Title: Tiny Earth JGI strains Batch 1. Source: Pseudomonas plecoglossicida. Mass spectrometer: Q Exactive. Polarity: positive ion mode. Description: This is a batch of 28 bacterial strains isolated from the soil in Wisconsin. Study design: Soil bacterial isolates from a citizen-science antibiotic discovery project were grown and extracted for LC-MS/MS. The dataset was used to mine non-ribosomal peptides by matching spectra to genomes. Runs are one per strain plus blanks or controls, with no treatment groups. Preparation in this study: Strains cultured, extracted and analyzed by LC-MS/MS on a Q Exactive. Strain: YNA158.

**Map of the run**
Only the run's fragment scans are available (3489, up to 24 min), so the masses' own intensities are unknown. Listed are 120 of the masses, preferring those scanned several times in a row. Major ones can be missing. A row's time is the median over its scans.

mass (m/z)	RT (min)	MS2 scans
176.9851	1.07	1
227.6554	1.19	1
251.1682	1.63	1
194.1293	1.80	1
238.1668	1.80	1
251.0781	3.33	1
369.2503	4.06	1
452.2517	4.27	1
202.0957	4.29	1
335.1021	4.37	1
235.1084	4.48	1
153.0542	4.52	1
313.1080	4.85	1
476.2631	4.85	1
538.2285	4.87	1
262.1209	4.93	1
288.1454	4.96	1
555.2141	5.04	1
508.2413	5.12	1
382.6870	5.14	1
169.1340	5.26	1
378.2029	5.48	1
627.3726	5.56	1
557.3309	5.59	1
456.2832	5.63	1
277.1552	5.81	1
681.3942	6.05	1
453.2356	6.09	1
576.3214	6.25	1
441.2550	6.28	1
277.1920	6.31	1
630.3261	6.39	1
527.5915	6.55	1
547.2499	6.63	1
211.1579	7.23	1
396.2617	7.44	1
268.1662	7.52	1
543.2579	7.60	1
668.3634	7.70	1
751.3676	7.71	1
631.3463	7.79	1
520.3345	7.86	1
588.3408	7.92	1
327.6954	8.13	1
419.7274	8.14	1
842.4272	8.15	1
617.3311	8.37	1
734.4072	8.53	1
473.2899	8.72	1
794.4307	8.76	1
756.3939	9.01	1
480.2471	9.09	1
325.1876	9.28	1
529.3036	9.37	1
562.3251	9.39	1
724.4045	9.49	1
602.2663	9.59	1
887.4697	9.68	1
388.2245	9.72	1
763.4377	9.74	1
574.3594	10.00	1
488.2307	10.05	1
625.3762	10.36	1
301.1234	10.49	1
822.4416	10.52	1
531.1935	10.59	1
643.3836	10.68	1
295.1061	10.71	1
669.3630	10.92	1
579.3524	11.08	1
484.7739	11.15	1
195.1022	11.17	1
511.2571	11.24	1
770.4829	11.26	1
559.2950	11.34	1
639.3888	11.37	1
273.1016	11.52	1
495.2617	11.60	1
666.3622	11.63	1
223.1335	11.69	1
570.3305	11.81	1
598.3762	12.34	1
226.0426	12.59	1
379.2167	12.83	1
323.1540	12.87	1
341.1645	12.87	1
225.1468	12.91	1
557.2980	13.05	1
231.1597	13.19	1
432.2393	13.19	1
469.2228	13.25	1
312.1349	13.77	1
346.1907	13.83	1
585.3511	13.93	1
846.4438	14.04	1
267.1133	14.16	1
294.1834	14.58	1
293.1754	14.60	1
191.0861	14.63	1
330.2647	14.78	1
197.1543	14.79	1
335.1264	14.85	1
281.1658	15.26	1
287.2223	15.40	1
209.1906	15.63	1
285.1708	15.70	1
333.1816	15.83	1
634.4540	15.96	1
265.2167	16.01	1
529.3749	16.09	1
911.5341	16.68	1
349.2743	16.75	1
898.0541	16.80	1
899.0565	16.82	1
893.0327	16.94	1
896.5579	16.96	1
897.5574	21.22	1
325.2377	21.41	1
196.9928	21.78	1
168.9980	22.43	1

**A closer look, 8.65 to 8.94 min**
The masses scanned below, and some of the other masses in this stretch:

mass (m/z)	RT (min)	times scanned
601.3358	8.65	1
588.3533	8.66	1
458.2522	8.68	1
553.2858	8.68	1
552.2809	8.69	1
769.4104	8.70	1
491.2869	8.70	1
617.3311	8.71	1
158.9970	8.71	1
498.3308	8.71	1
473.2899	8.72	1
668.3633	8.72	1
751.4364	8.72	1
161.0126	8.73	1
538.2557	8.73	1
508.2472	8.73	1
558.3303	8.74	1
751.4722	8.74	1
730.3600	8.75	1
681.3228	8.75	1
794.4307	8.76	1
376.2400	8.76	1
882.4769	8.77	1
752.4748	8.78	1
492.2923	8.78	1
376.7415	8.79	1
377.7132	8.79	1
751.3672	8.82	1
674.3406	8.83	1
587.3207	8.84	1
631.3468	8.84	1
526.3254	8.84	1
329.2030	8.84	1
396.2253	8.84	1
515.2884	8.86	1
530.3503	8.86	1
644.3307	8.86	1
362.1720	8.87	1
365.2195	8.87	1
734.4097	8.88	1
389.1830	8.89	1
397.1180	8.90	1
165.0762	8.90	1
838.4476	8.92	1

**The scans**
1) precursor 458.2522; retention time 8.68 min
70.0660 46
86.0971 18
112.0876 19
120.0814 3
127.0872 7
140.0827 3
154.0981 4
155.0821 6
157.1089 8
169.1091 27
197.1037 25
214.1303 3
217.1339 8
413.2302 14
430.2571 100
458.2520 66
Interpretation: Ion formula probably C22H32N7O4+.
Assigned peaks:
458.2520 C22H32N7O4+ precursor
430.2571 C21H32N7O3+ (loss of CO)
413.2302 C21H29N6O3+ (loss of CH3NO)
217.1339 C13H17N2O+
197.1037 C8H13N4O2+
169.1091 C7H13N4O+
157.1089 C6H13N4O+
155.0821 C7H11N2O2+
127.0872 C6H11N2O+
112.0876 C5H10N3+
86.0971 C5H12N+
70.0660 C4H8N+
Structure candidates for C22H31N7O4 [M+H]+, most likely first:
N=C(N)NCCCC1NC(=O)CNC(=O)C2CCCN2C(=O)C(Cc2ccccc2)NC1=O (in silico) (8%)
N=C(N)NCCCC1NC(=O)C(Cc2ccccc2)NC(=O)C2CCCN2C(=O)CNC1=O (in silico) (4%)
other (88%)

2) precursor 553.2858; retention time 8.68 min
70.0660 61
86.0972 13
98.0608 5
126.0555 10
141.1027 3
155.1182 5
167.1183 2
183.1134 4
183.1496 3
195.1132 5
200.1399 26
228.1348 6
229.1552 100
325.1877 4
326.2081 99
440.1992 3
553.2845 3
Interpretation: Ion formula probably C27H39N5NaO6+. The selected precursor is its M+1 isotope peak.

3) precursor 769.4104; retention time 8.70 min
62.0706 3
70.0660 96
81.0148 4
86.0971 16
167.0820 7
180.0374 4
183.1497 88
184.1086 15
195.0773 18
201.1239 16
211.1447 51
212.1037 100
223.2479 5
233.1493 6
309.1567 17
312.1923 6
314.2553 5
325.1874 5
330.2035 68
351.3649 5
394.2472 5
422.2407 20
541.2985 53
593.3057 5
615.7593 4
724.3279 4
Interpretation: Ion C34H57N8O12+, likely [M+H]+ of C34H56N8O12; structure open.
Assigned peaks:
394.2472 C19H32N5O4+
330.2035 C15H28N3O5+
314.2553 C15H32N5O2+
312.1923 C15H26N3O4+
309.1567 C14H21N4O4+
212.1037 C9H14N3O3+
211.1447 C11H19N2O2+
201.1239 C9H17N2O3+
195.0773 C9H11N2O3+
184.1086 C8H14N3O2+
183.1497 C10H19N2O+
167.0820 C8H11N2O2+
86.0971 C5H12N+
70.0660 C4H8N+

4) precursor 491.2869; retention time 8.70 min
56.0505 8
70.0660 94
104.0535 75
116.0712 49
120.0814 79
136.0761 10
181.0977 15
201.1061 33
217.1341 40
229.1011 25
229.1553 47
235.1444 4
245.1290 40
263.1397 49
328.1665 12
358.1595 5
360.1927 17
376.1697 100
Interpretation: Ion C25H39N4O6+, likely [M+H]+ of C25H38N4O6; structure open.
Assigned peaks:
360.1927 C19H26N3O4+
328.1665 C18H22N3O3+
263.1397 C14H19N2O3+
245.1290 C14H17N2O2+
235.1444 C13H19N2O2+
229.1553 C11H21N2O3+
229.1011 C18H13+
217.1341 C13H17N2O+
181.0977 C9H13N2O2+
136.0761 C8H10NO+
120.0814 C8H10N+
116.0712 C5H10NO2+
70.0660 C4H8N+
56.0505 C3H6N+

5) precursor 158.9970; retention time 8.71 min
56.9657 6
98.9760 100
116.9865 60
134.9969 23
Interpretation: Reads as inorganic or metal-containing ion.

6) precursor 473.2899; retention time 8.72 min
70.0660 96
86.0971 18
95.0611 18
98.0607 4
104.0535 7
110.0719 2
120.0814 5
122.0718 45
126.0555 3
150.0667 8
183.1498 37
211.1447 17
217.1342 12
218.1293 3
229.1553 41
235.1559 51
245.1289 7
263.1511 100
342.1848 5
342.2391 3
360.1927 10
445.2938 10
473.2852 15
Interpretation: Small ions: 122.0718 C6H8N3+, 120.0814 C8H10N+, 95.0611 C5H7N2+, 86.0971 C5H12N+. Often a marker: 86.0971 (leucine or isoleucine immonium); isomers are possible.

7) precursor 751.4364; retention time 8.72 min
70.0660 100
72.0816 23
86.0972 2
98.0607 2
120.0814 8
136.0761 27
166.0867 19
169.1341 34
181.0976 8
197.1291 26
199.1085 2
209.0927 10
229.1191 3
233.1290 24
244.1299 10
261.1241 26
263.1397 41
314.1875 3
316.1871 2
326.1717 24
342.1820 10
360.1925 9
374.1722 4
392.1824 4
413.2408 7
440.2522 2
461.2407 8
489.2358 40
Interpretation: Ion formula probably C35H59N8O10+.
Assigned peaks:
489.2358 C24H33N4O7+
392.1824 C19H26N3O6+
360.1925 C19H26N3O4+
342.1820 C19H24N3O3+
326.1717 C15H24N3O5+
263.1397 C14H19N2O3+
261.1241 C14H17N2O3+
244.1299 C10H18N3O4+
233.1290 C13H17N2O2+
209.0927 C10H13N2O3+
197.1291 C10H17N2O2+
181.0976 C9H13N2O2+
169.1341 C9H17N2O+
166.0867 C9H12NO2+
136.0761 C8H10NO+
120.0814 C8H10N+
72.0816 C4H10N+
70.0660 C4H8N+

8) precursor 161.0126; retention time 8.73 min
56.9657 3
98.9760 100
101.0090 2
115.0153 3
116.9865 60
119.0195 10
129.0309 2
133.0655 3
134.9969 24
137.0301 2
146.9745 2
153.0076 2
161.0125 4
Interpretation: Reads as magnesium adduct ion (MgC4H9O3S+).

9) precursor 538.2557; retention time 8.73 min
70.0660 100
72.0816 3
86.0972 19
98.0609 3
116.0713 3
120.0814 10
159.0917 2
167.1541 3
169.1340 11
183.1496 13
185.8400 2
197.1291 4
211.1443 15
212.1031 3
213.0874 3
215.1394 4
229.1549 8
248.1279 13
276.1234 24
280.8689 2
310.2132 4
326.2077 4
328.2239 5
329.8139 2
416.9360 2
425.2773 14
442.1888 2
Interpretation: Small ions: 169.1340 C9H17N2O+, 120.0814 C8H10N+, 86.0972 C5H12N+. Often a marker: 86.0972 (leucine or isoleucine immonium); isomers are possible.

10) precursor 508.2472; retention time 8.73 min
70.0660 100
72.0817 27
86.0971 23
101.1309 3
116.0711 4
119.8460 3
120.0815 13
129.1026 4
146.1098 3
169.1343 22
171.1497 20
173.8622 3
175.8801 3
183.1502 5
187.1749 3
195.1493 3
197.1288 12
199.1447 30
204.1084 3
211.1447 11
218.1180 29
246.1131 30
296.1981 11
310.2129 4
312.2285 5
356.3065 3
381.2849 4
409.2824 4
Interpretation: Small ions: 171.1497 C9H19N2O+, 169.1343 C9H17N2O+, 120.0815 C8H10N+, 86.0971 C5H12N+. Often a marker: 86.0971 (leucine or isoleucine immonium); isomers are possible.

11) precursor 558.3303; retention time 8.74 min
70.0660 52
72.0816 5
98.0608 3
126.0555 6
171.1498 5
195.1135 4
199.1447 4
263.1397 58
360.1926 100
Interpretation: [M+H]+ of C29H43N5O6; a weak lead is CC(C)C(N)C(=O)NC(C(=O)N1CCCC1C(=O)N1CCCC1C(=O)NC(Cc1ccccc1)C(=O)O)C(C)C or something close to it. Likely class: Polypeptides.
Assigned peaks:
360.1926 C19H26N3O4+
263.1397 C14H19N2O3+
195.1135 C10H15N2O2+
171.1498 C9H19N2O+
126.0555 C6H8NO2+
72.0816 C4H10N+
70.0660 C4H8N+

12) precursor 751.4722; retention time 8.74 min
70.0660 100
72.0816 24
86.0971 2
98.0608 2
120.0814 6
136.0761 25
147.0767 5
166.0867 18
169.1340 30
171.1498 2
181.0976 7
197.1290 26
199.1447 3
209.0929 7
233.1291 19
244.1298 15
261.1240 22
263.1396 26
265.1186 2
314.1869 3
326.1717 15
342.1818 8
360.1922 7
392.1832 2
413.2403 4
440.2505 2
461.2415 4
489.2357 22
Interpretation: Small ions: 169.1340 C9H17N2O+, 147.0767 C5H11N2O3+, 136.0761 C8H10NO+, 120.0814 C8H10N+. Often a marker: 136.0761 (tyrosine immonium); isomers are possible.

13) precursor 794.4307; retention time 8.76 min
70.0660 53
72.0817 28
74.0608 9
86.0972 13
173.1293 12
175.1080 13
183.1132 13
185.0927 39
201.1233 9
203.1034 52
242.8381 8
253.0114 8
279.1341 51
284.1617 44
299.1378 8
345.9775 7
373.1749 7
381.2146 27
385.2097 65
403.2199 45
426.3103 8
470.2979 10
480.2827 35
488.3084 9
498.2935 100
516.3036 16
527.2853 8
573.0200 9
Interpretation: Small ions: 173.1293 C8H17N2O2+, 86.0972 C5H12N+.

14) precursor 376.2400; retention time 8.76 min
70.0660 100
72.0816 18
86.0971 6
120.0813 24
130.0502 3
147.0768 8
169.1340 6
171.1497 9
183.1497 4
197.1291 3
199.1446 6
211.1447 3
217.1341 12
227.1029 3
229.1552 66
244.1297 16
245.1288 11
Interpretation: Small ions: 171.1497 C9H19N2O+, 169.1340 C9H17N2O+, 147.0768 C5H11N2O3+, 120.0813 C8H10N+, 86.0971 C5H12N+. Often a marker: 120.0813 (phenylalanine immonium); isomers are possible.

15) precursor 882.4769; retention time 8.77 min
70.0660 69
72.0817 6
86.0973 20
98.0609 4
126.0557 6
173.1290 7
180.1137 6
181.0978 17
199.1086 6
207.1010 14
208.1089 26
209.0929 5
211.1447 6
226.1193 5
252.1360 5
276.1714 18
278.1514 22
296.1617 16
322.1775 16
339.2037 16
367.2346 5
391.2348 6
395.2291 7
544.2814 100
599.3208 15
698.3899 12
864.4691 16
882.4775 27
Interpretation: Small ions: 173.1290 C8H17N2O2+, 126.0557 C6H8NO2+.

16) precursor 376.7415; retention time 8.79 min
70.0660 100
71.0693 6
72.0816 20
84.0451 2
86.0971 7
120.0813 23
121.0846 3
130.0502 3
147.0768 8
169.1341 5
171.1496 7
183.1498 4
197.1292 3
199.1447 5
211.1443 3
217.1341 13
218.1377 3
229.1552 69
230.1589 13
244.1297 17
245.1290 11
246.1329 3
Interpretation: Small ions: 171.1496 C9H19N2O+, 169.1341 C9H17N2O+, 147.0768 C5H11N2O3+, 120.0813 C8H10N+, 86.0971 C5H12N+. Often a marker: 120.0813 (phenylalanine immonium); isomers are possible.

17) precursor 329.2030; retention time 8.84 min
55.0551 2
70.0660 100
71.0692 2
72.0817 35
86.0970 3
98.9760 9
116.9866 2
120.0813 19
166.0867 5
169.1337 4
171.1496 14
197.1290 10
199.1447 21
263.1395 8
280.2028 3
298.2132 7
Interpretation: Small ions: 120.0813 C8H10N+. Often a marker: 120.0813 (phenylalanine immonium); isomers are possible.

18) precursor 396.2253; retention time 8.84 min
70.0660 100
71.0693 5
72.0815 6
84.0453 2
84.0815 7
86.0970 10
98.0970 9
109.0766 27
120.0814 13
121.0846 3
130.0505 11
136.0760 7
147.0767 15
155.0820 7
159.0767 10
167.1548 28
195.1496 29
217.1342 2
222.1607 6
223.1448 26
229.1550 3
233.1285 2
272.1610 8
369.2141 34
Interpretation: Ion formula probably C18H30N5O5+.
Assigned peaks:
369.2141 C17H29N4O5+ (loss of HCN)
272.1610 C12H22N3O4+
223.1448 C12H19N2O2+
222.1607 C12H20N3O+
195.1496 C11H19N2O+
167.1548 C10H19N2+
159.0767 C6H11N2O3+
155.0820 C7H11N2O2+
147.0767 C5H11N2O3+
136.0760 C8H10NO+
130.0505 C5H8NO3+
120.0814 C8H10N+
109.0766 C6H9N2+
98.0970 C6H12N+
86.0970 C5H12N+
84.0815 C5H10N+
72.0815 C4H10N+
70.0660 C4H8N+

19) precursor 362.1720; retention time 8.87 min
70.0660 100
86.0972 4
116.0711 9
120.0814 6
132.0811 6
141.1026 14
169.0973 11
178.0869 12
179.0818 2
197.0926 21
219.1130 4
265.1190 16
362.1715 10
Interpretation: Ion C18H24N3O5+, likely [M+H]+ of C18H23N3O5; structure open.
Assigned peaks:
362.1715 C18H24N3O5+ precursor
265.1190 C13H17N2O4+ (loss of C5H7NO)
197.0926 C9H13N2O3+
178.0869 C10H12NO2+
169.0973 C8H13N2O2+
141.1026 C7H13N2O+
132.0811 C9H10N+
120.0814 C8H10N+
116.0711 C5H10NO2+
70.0660 C4H8N+

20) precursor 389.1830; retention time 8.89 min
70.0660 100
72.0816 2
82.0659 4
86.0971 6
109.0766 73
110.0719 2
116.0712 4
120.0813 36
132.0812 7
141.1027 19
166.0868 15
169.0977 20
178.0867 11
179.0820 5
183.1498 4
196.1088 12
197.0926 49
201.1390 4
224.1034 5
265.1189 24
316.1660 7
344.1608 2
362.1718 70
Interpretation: Ion formula probably C19H25N4O5+.
Assigned peaks:
362.1718 C18H24N3O5+ (loss of HCN)
316.1660 C17H22N3O3+ (loss of C2H3NO2)
265.1189 C13H17N2O4+
224.1034 C10H14N3O3+
201.1390 C13H17N2+
197.0926 C9H13N2O3+
196.1088 C9H14N3O2+
183.1498 C10H19N2O+
179.0820 C9H11N2O2+
178.0867 C10H12NO2+
169.0977 C8H13N2O2+
166.0868 C9H12NO2+
141.1027 C7H13N2O+
132.0812 C9H10N+
120.0813 C8H10N+
109.0766 C6H9N2+
86.0971 C5H12N+
82.0659 C5H8N+
70.0660 C4H8N+

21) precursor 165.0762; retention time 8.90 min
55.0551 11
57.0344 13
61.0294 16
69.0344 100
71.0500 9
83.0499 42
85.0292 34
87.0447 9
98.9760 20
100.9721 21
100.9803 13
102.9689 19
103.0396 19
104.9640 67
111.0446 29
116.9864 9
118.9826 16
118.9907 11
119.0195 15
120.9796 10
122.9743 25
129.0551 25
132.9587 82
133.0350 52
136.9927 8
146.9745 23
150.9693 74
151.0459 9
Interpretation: Composition C6H13O5+; not identified further. Some main peaks are unassigned, so the spectrum may be mixed.

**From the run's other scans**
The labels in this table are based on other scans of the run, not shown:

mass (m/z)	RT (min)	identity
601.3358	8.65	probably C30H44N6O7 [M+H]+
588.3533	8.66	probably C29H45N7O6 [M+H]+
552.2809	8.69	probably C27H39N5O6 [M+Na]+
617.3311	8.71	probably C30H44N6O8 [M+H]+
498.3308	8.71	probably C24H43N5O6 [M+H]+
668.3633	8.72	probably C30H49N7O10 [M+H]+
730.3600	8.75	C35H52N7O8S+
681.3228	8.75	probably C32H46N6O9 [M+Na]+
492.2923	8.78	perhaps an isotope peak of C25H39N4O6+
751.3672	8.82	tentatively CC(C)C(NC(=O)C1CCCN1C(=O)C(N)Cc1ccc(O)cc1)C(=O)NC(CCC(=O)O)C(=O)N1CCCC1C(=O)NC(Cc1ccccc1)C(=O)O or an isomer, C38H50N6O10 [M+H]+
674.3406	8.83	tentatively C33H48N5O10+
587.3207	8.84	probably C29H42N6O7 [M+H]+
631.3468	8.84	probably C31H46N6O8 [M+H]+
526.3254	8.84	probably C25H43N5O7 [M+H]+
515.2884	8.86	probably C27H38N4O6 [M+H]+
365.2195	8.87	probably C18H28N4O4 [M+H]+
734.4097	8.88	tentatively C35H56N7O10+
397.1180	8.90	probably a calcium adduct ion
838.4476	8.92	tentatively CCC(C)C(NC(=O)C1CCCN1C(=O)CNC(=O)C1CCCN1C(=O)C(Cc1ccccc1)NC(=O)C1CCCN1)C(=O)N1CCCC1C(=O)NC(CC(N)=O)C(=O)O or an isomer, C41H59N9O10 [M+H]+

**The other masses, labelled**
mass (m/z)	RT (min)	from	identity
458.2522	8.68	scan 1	tentatively C22H32N7O4+
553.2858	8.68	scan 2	perhaps an isotope peak of C27H39N5NaO6+
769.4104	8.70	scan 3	probably C34H56N8O12 [M+H]+
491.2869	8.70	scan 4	probably C25H38N4O6 [M+H]+
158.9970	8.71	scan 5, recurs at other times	probably an inorganic or metal-containing ion (perhaps background, or a peak's tail)
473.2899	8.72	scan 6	unassigned
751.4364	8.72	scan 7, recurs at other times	tentatively C35H59N8O10+ (perhaps background, or a peak's tail)
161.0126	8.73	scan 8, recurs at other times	probably a magnesium adduct ion (perhaps background, or a peak's tail)
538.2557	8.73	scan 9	unassigned
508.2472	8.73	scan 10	unassigned
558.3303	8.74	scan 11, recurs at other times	tentatively CC(C)C(N)C(=O)NC(C(=O)N1CCCC1C(=O)N1CCCC1C(=O)NC(Cc1ccccc1)C(=O)O)C(C)C or an isomer, C29H43N5O6 [M+H]+ (perhaps background, or a peak's tail)
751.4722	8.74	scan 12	unassigned
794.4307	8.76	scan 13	unassigned
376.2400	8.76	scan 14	unassigned
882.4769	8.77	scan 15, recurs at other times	unassigned (perhaps background, or a peak's tail)
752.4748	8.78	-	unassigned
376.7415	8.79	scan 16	unassigned
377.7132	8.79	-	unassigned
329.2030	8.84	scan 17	unassigned
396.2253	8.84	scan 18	tentatively C18H30N5O5+
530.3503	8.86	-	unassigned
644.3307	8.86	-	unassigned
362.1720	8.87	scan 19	probably C18H23N3O5 [M+H]+
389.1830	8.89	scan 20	tentatively C19H25N4O5+
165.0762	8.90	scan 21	probably C6H13O5+ (the spectrum may be mixed)